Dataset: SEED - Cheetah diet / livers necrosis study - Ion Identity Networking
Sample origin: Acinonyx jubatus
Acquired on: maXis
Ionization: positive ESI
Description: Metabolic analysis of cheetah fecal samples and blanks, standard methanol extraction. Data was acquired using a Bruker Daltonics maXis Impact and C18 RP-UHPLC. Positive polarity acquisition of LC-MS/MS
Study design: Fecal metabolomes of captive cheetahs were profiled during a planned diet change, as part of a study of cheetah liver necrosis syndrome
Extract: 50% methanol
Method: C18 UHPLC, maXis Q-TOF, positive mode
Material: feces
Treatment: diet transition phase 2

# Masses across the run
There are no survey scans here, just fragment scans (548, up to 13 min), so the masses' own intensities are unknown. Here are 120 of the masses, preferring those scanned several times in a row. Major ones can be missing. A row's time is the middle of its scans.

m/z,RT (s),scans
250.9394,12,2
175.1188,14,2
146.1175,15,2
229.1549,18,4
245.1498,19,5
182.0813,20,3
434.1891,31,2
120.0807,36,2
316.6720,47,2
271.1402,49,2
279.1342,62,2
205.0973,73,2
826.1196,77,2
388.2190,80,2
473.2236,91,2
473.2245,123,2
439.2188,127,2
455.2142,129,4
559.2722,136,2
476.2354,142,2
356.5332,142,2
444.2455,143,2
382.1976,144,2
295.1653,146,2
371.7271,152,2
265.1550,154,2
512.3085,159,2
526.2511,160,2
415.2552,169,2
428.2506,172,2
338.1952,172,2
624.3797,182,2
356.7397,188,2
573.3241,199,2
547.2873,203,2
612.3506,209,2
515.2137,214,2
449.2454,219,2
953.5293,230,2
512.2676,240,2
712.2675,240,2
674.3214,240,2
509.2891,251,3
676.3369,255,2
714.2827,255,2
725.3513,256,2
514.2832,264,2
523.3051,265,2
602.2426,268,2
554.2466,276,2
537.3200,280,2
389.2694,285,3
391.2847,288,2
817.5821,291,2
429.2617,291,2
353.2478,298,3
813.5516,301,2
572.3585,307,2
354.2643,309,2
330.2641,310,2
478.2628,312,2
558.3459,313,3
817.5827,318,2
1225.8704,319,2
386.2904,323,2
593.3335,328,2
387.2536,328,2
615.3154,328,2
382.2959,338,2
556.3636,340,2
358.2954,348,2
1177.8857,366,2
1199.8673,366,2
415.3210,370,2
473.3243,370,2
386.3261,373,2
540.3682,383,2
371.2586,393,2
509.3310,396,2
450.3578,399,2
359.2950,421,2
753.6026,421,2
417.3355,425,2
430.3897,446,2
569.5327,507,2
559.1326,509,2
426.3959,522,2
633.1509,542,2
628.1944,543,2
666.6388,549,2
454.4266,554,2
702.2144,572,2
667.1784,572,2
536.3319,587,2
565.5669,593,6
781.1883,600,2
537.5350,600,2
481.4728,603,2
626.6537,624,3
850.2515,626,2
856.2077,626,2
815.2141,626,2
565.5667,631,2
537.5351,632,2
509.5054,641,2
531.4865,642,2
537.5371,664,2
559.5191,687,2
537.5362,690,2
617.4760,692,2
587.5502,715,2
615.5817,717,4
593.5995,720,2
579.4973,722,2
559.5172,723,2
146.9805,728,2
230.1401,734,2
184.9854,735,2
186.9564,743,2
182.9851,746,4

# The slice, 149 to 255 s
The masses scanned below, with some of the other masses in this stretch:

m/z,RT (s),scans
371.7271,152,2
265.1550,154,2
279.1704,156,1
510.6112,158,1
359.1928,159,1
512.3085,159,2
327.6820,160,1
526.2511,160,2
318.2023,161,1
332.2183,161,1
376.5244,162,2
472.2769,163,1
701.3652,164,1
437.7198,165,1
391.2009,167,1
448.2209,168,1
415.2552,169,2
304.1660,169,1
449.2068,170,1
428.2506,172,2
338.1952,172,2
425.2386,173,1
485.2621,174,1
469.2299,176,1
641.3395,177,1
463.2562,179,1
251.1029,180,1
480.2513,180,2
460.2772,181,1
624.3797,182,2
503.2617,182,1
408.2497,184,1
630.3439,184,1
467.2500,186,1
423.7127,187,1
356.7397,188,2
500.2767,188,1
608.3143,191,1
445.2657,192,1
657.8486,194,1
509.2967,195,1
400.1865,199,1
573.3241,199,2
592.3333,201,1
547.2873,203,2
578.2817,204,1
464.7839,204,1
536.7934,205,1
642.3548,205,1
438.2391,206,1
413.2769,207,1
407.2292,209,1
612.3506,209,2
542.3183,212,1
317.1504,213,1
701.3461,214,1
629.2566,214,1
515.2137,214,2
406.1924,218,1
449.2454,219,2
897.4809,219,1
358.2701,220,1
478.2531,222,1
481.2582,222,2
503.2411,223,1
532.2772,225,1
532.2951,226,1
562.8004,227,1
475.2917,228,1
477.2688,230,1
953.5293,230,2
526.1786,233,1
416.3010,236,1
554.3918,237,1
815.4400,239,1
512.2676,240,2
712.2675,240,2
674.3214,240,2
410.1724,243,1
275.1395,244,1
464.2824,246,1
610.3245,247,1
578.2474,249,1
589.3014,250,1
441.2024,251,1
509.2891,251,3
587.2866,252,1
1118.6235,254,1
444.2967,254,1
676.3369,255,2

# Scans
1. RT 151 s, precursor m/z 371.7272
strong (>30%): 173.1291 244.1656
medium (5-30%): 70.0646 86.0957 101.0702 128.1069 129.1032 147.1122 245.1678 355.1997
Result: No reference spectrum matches. Formula: undetermined. Small ions: 128.1069 C7H14NO+, 70.0646 C4H8N+.

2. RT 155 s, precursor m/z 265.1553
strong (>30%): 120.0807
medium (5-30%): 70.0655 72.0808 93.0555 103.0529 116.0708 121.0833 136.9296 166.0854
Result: Likely formula C14H20N2O3 ([M+H]+, ion C14H21N2O3+). Class: Carboxylic acids and derivatives.
Structure candidates for C14H20N2O3 [M+H]+, most likely first:
  Valylphenylalanine, CC(C)C(N)C(=O)NC(Cc1ccccc1)C(=O)O 0.10
  not listed 0.90
Peak assignments:
  70.0655: C4H8N+
  72.0808: C4H10N+
  93.0555: C3H9O3+
  116.0708: C5H10NO2+
  120.0807: C8H10N+
  166.0854: C9H12NO2+

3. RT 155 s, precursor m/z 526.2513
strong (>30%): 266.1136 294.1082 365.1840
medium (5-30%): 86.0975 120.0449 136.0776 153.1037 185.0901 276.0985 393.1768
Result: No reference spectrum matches. Formula: undetermined.

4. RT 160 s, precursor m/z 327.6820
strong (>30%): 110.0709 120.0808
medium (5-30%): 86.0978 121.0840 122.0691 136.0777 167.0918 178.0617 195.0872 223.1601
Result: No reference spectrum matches. Formula: undetermined. Small ions: 120.0808 C8H10N+, 110.0709 C5H8N3+. Possible markers: 120.0808 (phenylalanine immonium), 110.0709 (histidine immonium).

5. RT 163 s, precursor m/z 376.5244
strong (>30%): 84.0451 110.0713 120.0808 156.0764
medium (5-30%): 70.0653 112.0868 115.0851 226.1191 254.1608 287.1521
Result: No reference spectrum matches. Formula: undetermined. Small ions: 156.0764 C6H10N3O2+, 120.0808 C8H10N+, 112.0868 C5H10N3+, 110.0713 C5H8N3+, 70.0653 C4H8N+. Possible markers: 120.0808 (phenylalanine immonium), 110.0713 (histidine immonium), 70.0653 (proline immonium).

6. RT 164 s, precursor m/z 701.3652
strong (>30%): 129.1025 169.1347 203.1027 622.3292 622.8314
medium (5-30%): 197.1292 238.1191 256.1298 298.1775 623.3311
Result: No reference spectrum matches. Formula: undetermined. Small ions: 129.1025 C6H13N2O+.

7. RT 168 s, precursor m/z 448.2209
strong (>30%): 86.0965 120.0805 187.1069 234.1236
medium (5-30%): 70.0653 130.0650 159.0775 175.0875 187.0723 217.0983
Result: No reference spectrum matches. Formula: undetermined. Small ions: 130.0650 C9H8N+, 120.0805 C8H10N+, 86.0965 C5H12N+, 70.0653 C4H8N+. Possible markers: 120.0805 (phenylalanine immonium), 86.0965 (leucine or isoleucine immonium), 70.0653 (proline immonium).

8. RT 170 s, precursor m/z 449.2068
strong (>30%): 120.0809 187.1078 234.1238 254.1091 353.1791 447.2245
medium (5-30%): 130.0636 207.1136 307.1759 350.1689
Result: Likely formula C18H32N4O7S ([M+H]+, ion C18H33N4O7S+). This scan alone may not settle the call.
Peak assignments:
  120.0809: C8H10N+
  187.1078: C8H15N2O3+
  207.1136: C11H15N2O2+
  234.1238: C12H16N3O2+
  254.1091: C12H18N2O2S+•

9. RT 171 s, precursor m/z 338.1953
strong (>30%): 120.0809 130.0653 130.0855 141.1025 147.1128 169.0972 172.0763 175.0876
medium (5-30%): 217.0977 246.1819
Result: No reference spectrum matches. Formula: undetermined. Small ions: 147.1128 C6H15N2O2+, 141.1025 C7H13N2O+, 130.0653 C9H8N+, 120.0809 C8H10N+. Possible markers: 130.0653 (indole methylene), 120.0809 (phenylalanine immonium).

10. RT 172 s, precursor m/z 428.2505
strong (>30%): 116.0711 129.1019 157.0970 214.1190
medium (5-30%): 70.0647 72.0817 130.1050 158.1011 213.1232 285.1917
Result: Tentatively CC(C)C(NC(=O)CN)C(=O)NCC(=O)NC(C(=O)N1CCCC1C(=O)O)C(C)C or a related isomer (C19H33N5O6, [M+H]+). Class: Polypeptides.
Peak assignments:
  70.0647: C4H8N+
  72.0817: C4H10N+
  116.0711: C5H10NO2+
  129.1019: C6H13N2O+
  157.0970: C7H13N2O2+
  213.1232: C10H17N2O3+
  214.1190: C9H16N3O3+
  285.1917: C13H25N4O3+

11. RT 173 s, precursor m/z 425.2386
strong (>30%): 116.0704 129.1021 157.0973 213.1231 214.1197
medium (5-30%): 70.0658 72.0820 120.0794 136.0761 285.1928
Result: Ion formula probably C20H33N4O6+.
Peak assignments:
  70.0658: C4H8N+
  116.0704: C5H10NO2+
  129.1021: C6H13N2O+
  136.0761: C8H10NO+
  157.0973: C7H13N2O2+
  213.1231: C10H17N2O3+
  285.1928: C13H25N4O3+

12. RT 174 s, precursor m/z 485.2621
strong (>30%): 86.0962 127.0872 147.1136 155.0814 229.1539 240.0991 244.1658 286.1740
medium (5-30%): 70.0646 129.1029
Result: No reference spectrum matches. Formula: undetermined. Small ions: 155.0814 C7H11N2O2+, 127.0872 C6H11N2O+, 86.0962 C5H12N+, 70.0646 C4H8N+. Possible markers: 86.0962 (leucine or isoleucine immonium), 70.0646 (proline immonium).

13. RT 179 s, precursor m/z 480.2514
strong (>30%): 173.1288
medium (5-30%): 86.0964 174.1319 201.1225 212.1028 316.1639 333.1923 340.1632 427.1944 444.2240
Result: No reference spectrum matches. Formula: undetermined. Small ions: 173.1288 C8H17N2O2+, 86.0964 C5H12N+.

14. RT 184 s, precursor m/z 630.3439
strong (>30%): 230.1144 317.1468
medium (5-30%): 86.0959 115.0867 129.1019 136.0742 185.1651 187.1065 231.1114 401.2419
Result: Ion formula probably C27H48N7O10+. This scan alone may not settle the call.
Peak assignments:
  86.0959: C5H12N+
  115.0867: C5H11N2O+
  129.1019: C6H13N2O+
  136.0742: C6H8N4+•
  185.1651: C10H21N2O+
  231.1114: C11H13N5O+•

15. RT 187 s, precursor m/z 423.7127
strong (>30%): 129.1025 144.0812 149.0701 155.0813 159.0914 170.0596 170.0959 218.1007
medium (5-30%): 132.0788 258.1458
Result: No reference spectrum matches. Formula: undetermined. Small ions: 170.0959 C12H12N+, 159.0914 C10H11N2+, 155.0813 C7H11N2O2+, 144.0812 C10H10N+, 129.1025 C6H13N2O+. Possible markers: 159.0914 (tryptophan immonium).

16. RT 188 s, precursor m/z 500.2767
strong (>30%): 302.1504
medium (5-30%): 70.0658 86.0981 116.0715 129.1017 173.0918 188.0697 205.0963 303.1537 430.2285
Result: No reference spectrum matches. Formula: undetermined. Small ions: 173.0918 C7H13N2O3+.

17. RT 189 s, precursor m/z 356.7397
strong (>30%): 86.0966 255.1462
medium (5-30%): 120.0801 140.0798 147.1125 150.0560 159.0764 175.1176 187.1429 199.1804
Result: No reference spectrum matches. Formula: undetermined. Small ions: 147.1125 C6H15N2O2+, 86.0966 C5H12N+. Possible markers: 86.0966 (leucine or isoleucine immonium).

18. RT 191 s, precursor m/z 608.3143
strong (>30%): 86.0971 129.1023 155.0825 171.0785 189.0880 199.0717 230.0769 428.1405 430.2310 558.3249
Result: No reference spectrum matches. Formula: undetermined. Small ions: 129.1023 C6H13N2O+.

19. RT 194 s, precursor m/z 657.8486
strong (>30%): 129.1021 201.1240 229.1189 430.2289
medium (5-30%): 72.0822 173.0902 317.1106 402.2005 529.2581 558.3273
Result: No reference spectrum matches. Formula: undetermined. Small ions: 129.1021 C6H13N2O+.

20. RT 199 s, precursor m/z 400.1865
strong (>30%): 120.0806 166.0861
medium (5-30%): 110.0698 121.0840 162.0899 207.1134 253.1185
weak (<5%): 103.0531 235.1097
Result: Likely Phe-Ser-Phe, NC(Cc1ccccc1)C(=O)NC(CO)C(=O)NC(Cc1ccccc1)C(=O)O or a close isomer (C21H25N3O5, [M+H]+). Class: Polypeptides.
Peak assignments:
  120.0806: C8H10N+
  166.0861: C9H12NO2+
  207.1134: C11H15N2O2+
  253.1185: C12H17N2O4+

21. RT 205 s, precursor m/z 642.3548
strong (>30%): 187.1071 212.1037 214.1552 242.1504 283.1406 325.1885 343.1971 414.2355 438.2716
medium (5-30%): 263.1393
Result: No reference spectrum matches. Tentative formulas, best first: C38H48N3O6+ 0.14.

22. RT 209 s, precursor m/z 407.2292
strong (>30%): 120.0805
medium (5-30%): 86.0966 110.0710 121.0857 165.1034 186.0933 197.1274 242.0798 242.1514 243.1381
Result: Tentatively Phe-Gln-Leu, CC(C)CC(NC(=O)C(CCC(N)=O)NC(=O)C(N)Cc1ccccc1)C(=O)O or a related isomer (C20H30N4O5, [M+H]+). Class: Polypeptides.
Structure candidates for C20H30N4O5 [M+H]+, most likely first:
  Phe-Gln-Leu, CC(C)CC(NC(=O)C(CCC(N)=O)NC(=O)C(N)Cc1ccccc1)C(=O)O 0.15
  Phe-Gln-Ile, CCC(C)C(NC(=O)C(CCC(N)=O)NC(=O)C(N)Cc1ccccc1)C(=O)O 0.08
  not listed 0.77
Peak assignments:
  86.0966: C5H12N+
  110.0710: C5H8N3+
  120.0805: C8H10N+
  243.1381: C16H19O2+

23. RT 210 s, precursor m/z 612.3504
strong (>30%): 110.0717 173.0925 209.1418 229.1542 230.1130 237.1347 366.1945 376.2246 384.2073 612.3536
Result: Likely formula C31H45N7O6 ([M+H]+, ion C31H46N7O6+).
Structure candidates for C31H45N7O6 [M+H]+, most likely first:
  CC(C)CC(NC(=O)C(Cc1ccccc1)NC(=O)C(NC(=O)C(N)Cc1cnc[nH]1)C(C)C)C(=O)N1CCCC1C(=O)O (in silico) 0.12
  not listed 0.88
Peak assignments:
  110.0717: C5H8N3+
  173.0925: C7H13N2O3+
  209.1418: C12H19NO2+•
  229.1542: C11H21N2O3+
  230.1130: C9H16N3O4+
  237.1347: C11H17N4O2+
  366.1945: C22H26N2O3+•
  612.3536: precursor

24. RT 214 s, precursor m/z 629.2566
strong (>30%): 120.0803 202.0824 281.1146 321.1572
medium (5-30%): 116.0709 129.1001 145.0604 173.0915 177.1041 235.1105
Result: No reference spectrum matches. Formula: undetermined. Small ions: 145.0604 C5H9N2O3+, 120.0803 C8H10N+, 116.0709 C5H10NO2+. Possible markers: 120.0803 (phenylalanine immonium).

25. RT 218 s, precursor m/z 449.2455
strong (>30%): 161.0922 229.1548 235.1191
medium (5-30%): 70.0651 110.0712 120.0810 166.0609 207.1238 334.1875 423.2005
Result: Probably not a sample metabolite as such: magnesium adduct ion, MgC17H37N4O8+.

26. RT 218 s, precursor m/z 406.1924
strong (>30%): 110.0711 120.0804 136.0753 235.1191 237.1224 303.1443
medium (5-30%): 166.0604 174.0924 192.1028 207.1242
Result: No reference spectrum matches. Formula: undetermined. Small ions: 136.0753 C8H10NO+, 120.0804 C8H10N+, 110.0711 C5H8N3+. Possible markers: 136.0753 (tyrosine immonium), 120.0804 (phenylalanine immonium), 110.0711 (histidine immonium).

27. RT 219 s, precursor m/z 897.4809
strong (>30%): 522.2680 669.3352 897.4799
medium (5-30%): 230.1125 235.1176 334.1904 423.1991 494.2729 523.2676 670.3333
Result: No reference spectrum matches. Formula: undetermined.

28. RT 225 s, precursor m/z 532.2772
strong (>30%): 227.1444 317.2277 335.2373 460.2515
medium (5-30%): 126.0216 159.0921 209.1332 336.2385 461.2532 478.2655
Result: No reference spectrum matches. Formula: undetermined. Small ions: 159.0921 C10H11N2+. Possible markers: 159.0921 (tryptophan immonium).

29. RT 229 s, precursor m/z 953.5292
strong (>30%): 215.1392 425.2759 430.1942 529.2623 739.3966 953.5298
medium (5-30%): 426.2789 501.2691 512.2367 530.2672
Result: Tentatively CC(C)CC(NC(=O)C(N)CC(N)=O)C(=O)NC(CCC(=O)O)C(=O)NC(C(=O)NC(CO)C(=O)N1CCCC1C(=O)N1CCCC1C(=O)NC(C(=O)NC(C(=O)O)C(C)C)C(C)C)C(C)C or a related isomer (C43H72N10O14, [M+H]+).
Peak assignments:
  215.1392: C10H19N2O3+
  953.5298: precursor

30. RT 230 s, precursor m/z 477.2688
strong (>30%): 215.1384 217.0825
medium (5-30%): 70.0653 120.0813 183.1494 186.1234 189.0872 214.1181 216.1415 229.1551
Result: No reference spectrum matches. Formula: undetermined. Small ions: 120.0813 C8H10N+, 70.0653 C4H8N+.

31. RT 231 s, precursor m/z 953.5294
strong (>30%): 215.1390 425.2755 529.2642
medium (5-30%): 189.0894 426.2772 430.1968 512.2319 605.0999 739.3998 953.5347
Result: Tentatively CC(C)CC(NC(=O)C(N)CC(N)=O)C(=O)NC(CCC(=O)O)C(=O)NC(C(=O)NC(CO)C(=O)N1CCCC1C(=O)N1CCCC1C(=O)NC(C(=O)NC(C(=O)O)C(C)C)C(C)C)C(C)C or a related isomer (C43H72N10O14, [M+H]+).
Peak assignments:
  215.1390: C10H19N2O3+
  430.1968: C22H28N3O6+
  953.5347: precursor

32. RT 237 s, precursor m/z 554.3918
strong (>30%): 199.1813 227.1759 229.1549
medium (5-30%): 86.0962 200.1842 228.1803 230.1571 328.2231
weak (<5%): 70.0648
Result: Likely formula C28H51N5O6 ([M+H]+, ion C28H52N5O6+). Class: Polypeptides.
Peak assignments:
  70.0648: C4H8N+
  86.0962: C5H12N+
  199.1813: C11H23N2O+
  227.1759: C12H23N2O2+
  229.1549: C11H21N2O3+
  328.2231: C16H30N3O4+

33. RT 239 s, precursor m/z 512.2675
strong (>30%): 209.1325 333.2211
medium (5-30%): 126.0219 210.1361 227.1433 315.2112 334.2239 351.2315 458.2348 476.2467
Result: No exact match. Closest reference: Taurocholic acid, CC(CCC(=O)NCCS(=O)(=O)O)C1CCC2C3C(O)CC4CC(O)CCC4(C)C3CC(O)C12C ([M+H-H2O]+ 498.2884), shifted by +13.9793 (+O -H2). (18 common, 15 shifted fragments) Ion formula C26H42NO7S+. Treat the relationship as a lead only.
Peak assignments:
  126.0219: C2H8NO3S+
  209.1325: C16H17+
  227.1433: C16H19O+
  333.2211: C24H29O+
  351.2315: C24H31O2+
  476.2467: C26H38NO5S+

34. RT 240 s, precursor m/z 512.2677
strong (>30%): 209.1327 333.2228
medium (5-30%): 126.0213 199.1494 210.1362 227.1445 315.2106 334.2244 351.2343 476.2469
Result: Likely formula C26H41NO7S ([M+H]+, ion C26H42NO7S+). Class: Steroids and steroid derivatives.
Structure candidates for C26H41NO7S [M+H]+, most likely first:
  CC(CCC(=O)NCCS(=O)(=O)O)C1CCC2C3C(O)CC4=CC(=O)CCC4(C)C3CC(O)C12C (in silico) 0.11
  not listed 0.89
Peak assignments:
  126.0213: C2H8NO3S+
  209.1327: C16H17+
  315.2106: C24H27+
  351.2343: C21H35O2S+
  476.2469: C26H38NO5S+

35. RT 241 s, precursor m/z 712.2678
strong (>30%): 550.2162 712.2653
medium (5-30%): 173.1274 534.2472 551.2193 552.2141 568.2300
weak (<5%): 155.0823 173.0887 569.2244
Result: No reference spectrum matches. Formula: undetermined. Mass differences fit C6H10O5 to 550.2162.

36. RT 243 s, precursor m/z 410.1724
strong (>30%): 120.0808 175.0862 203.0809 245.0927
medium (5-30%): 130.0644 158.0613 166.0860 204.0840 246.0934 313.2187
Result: Likely formula C22H23N3O5 ([M+H]+, ion C22H24N3O5+). Class: Carboxylic acids and derivatives.
Structure candidates for C22H23N3O5 [M+H]+, most likely first:
  O=C(CC1NC(=O)C(Cc2ccccc2)NC1=O)NC(Cc1ccccc1)C(=O)O (in silico) 0.17
  not listed 0.83
Peak assignments:
  120.0808: C8H10N+
  130.0644: C9H8N+
  166.0860: C9H12NO2+
  175.0862: C10H11N2O+
  203.0809: C11H11N2O2+
  245.0927: C13H13N2O3+

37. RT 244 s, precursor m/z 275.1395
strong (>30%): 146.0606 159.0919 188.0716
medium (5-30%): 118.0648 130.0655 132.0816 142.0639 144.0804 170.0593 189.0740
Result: Likely formula C15H18N2O3 ([M+H]+, ion C15H19N2O3+). Class: Carboxylic acids and derivatives.
Structure candidates for C15H18N2O3 [M+H]+, most likely first:
  C4:0 N-Acyl Tryptophan, CCCC(=O)NC(Cc1c[nH]c2ccccc12)C(=O)O (in silico) 0.07
  3-(1H-indol-3-yl)-2-(2-methylpropanamido)propanoic acid, CC(C)C(=O)NC(Cc1c[nH]c2ccccc12)C(=O)O 0.05
  not listed 0.88
Peak assignments:
  118.0648: C8H8N+
  130.0655: C9H8N+
  132.0816: C9H10N+
  144.0804: C10H10N+
  146.0606: C9H8NO+
  159.0919: C10H11N2+
  170.0593: C11H8NO+
  188.0716: C11H10NO2+

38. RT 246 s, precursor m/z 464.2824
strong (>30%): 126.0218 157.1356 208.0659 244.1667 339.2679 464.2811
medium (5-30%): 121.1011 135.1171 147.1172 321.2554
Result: The ion is C26H42NO4S+. Class: Steroids and steroid derivatives.
Peak assignments:
  121.1011: C9H13+
  126.0218: C2H8NO3S+
  135.1171: C10H15+
  147.1172: C11H15+
  339.2679: C24H35O+
  464.2811: precursor

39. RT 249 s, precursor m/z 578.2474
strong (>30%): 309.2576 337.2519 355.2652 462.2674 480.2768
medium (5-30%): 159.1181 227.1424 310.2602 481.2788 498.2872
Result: Likely formula C26H43NO9S2 ([M+H]+, ion C26H44NO9S2+). Class: Steroids and steroid derivatives.
Structure candidates for C26H43NO9S2 [M+H]+, most likely first:
  CC(CCC(=O)NCCS(=O)(=O)O)C1CCC2C3CCC4CC(OS(=O)(=O)O)CCC4(C)C3CC(=O)C12C (in silico) 0.15
  not listed 0.85
Peak assignments:
  227.1424: C16H19O+
  309.2576: C23H33+
  337.2519: C24H33O+
  480.2768: C26H42NO5S+
  498.2872: C26H44NO6S+

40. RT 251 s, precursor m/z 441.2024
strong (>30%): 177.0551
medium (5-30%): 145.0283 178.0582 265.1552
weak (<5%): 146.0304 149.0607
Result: Tentative: Diferuloyl putrescine (C24H28N2O6, [M+H]+), COc1cc(C=CC(=O)NCCCCNC(=O)C=Cc2ccc(O)c(OC)c2)ccc1O, or a close isomer.
Peak assignments:
  145.0283: C9H5O2+
  149.0607: C9H9O2+
  177.0551: C10H9O3+
  265.1552: C14H21N2O3+

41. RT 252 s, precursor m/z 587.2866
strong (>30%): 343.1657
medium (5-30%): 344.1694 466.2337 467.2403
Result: Likely formula C33H38N4O6 ([M+H]+, ion C33H39N4O6+). Class: Tetrapyrroles and derivatives.
Structure candidates for C33H38N4O6 [M+H]+, most likely first:
  C=CC1=C(C)C(Cc2[nH]c(C=C3N=C(CC4NC(=O)C(C)=C4C=C)C(C)=C3CCC(=O)O)c(CCC(=O)O)c2C)NC1=O (in silico) 0.13
  not listed 0.87
Peak assignments:
  343.1657: C19H23N2O4+
  466.2337: C26H32N3O5+

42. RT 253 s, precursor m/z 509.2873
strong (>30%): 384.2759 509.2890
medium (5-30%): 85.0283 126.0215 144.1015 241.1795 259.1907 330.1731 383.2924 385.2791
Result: Likely formula C23H44N2O8S ([M+H]+, ion C23H45N2O8S+). Class: Fatty Acyls.
Structure candidates for C23H44N2O8S [M+H]+, most likely first:
  C[N+](C)(C)CC(CC(=O)[O-])OC(=O)CCCCCCCCCCCCC(=O)NCCS(=O)(=O)O (in silico) 0.22
  not listed 0.78
Peak assignments:
  85.0283: C4H5O2+
  126.0215: C2H8NO3S+
  144.1015: C7H14NO2+
  241.1795: C14H25O3+
  259.1907: C14H27O4+
  330.1731: C16H28NO4S+
  384.2759: C21H38NO5+
  509.2890: precursor

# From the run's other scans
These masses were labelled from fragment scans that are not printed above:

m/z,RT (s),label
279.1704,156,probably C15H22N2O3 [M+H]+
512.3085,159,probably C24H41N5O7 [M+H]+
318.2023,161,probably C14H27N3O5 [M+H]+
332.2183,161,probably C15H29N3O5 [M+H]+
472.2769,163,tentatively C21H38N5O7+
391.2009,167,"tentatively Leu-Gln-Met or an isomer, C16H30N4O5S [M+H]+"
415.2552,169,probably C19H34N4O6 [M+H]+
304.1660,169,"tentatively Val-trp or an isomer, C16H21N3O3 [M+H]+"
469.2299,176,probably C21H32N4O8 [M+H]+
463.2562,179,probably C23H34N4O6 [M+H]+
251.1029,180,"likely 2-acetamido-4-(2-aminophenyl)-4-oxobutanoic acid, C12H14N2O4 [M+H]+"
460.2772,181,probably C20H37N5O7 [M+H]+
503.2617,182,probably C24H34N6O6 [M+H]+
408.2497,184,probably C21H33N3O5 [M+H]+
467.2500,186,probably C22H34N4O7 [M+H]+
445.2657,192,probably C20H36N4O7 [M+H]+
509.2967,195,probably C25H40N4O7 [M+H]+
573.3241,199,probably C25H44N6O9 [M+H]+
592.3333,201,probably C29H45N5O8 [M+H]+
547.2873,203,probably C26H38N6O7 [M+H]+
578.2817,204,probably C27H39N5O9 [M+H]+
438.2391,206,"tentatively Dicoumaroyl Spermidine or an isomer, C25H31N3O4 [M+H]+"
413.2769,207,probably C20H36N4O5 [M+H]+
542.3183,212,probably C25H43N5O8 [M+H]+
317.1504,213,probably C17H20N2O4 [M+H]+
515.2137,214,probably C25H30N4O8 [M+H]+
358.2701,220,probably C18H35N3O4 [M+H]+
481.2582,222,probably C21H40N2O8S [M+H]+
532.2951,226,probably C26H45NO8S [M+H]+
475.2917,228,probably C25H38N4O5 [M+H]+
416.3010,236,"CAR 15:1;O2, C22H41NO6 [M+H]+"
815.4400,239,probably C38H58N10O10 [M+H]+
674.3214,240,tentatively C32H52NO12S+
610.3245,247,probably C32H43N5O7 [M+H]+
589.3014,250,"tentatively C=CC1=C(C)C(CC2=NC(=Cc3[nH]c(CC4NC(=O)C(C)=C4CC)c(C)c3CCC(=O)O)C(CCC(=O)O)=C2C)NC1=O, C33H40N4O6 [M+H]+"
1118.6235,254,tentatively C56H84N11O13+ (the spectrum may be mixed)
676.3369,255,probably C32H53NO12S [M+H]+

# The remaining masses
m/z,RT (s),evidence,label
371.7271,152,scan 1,not assigned
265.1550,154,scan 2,probably C14H20N2O3 [M+H]+
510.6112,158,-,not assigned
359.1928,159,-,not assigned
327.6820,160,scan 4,not assigned
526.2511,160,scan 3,not assigned
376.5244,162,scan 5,not assigned
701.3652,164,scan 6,not assigned
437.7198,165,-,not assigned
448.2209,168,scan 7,not assigned
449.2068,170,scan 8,probably C18H32N4O7S [M+H]+
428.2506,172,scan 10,"tentatively CC(C)C(NC(=O)CN)C(=O)NCC(=O)NC(C(=O)N1CCCC1C(=O)O)C(C)C or an isomer, C19H33N5O6 [M+H]+"
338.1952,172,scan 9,not assigned
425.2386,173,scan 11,tentatively C20H33N4O6+
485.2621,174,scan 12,not assigned
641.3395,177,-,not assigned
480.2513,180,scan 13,not assigned
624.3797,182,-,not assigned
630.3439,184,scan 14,tentatively C27H48N7O10+
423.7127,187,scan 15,not assigned
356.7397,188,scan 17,not assigned
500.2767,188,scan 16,not assigned
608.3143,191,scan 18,not assigned
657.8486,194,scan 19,not assigned
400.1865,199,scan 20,"likely Phe-Ser-Phe or an isomer, C21H25N3O5 [M+H]+"
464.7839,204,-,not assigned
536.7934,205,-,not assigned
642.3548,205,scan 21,not assigned
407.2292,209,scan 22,"tentatively Phe-Gln-Leu or an isomer, C20H30N4O5 [M+H]+"
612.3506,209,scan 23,probably C31H45N7O6 [M+H]+
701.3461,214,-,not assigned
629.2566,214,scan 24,not assigned
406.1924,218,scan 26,not assigned
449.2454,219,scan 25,probably a magnesium adduct ion
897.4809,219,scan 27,not assigned
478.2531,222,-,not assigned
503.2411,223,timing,probably [M+Na]+ of the molecule that gives 481.2582 (C21H40N2O8S)
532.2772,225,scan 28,not assigned
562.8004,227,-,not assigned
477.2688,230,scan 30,not assigned
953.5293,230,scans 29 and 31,"tentatively CC(C)CC(NC(=O)C(N)CC(N)=O)C(=O)NC(CCC(=O)O)C(=O)NC(C(=O)NC(CO)C(=O)N1CCCC1C(=O)N1CCCC1C(=O)NC(C(=O)NC(C(=O)O)C(C)C)C(C)C)C(C)C or an isomer, C43H72N10O14 [M+H]+"
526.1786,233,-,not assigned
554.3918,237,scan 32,probably C28H51N5O6 [M+H]+
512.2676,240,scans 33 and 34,probably C26H41NO7S [M+H]+
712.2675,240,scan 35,not assigned
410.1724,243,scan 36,probably C22H23N3O5 [M+H]+
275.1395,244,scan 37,probably C15H18N2O3 [M+H]+
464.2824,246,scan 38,C26H42NO4S+
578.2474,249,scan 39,probably C26H43NO9S2 [M+H]+
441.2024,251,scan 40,"tentatively Diferuloyl putrescine or an isomer, C24H28N2O6 [M+H]+"
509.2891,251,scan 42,probably C23H44N2O8S [M+H]+
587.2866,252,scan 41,probably C33H38N4O6 [M+H]+
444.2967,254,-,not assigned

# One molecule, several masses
- At 222 s, 2 masses probably come from one molecule, C21H40N2O8S: 481.2582 [M+H]+ and 503.2411 [M+Na]+.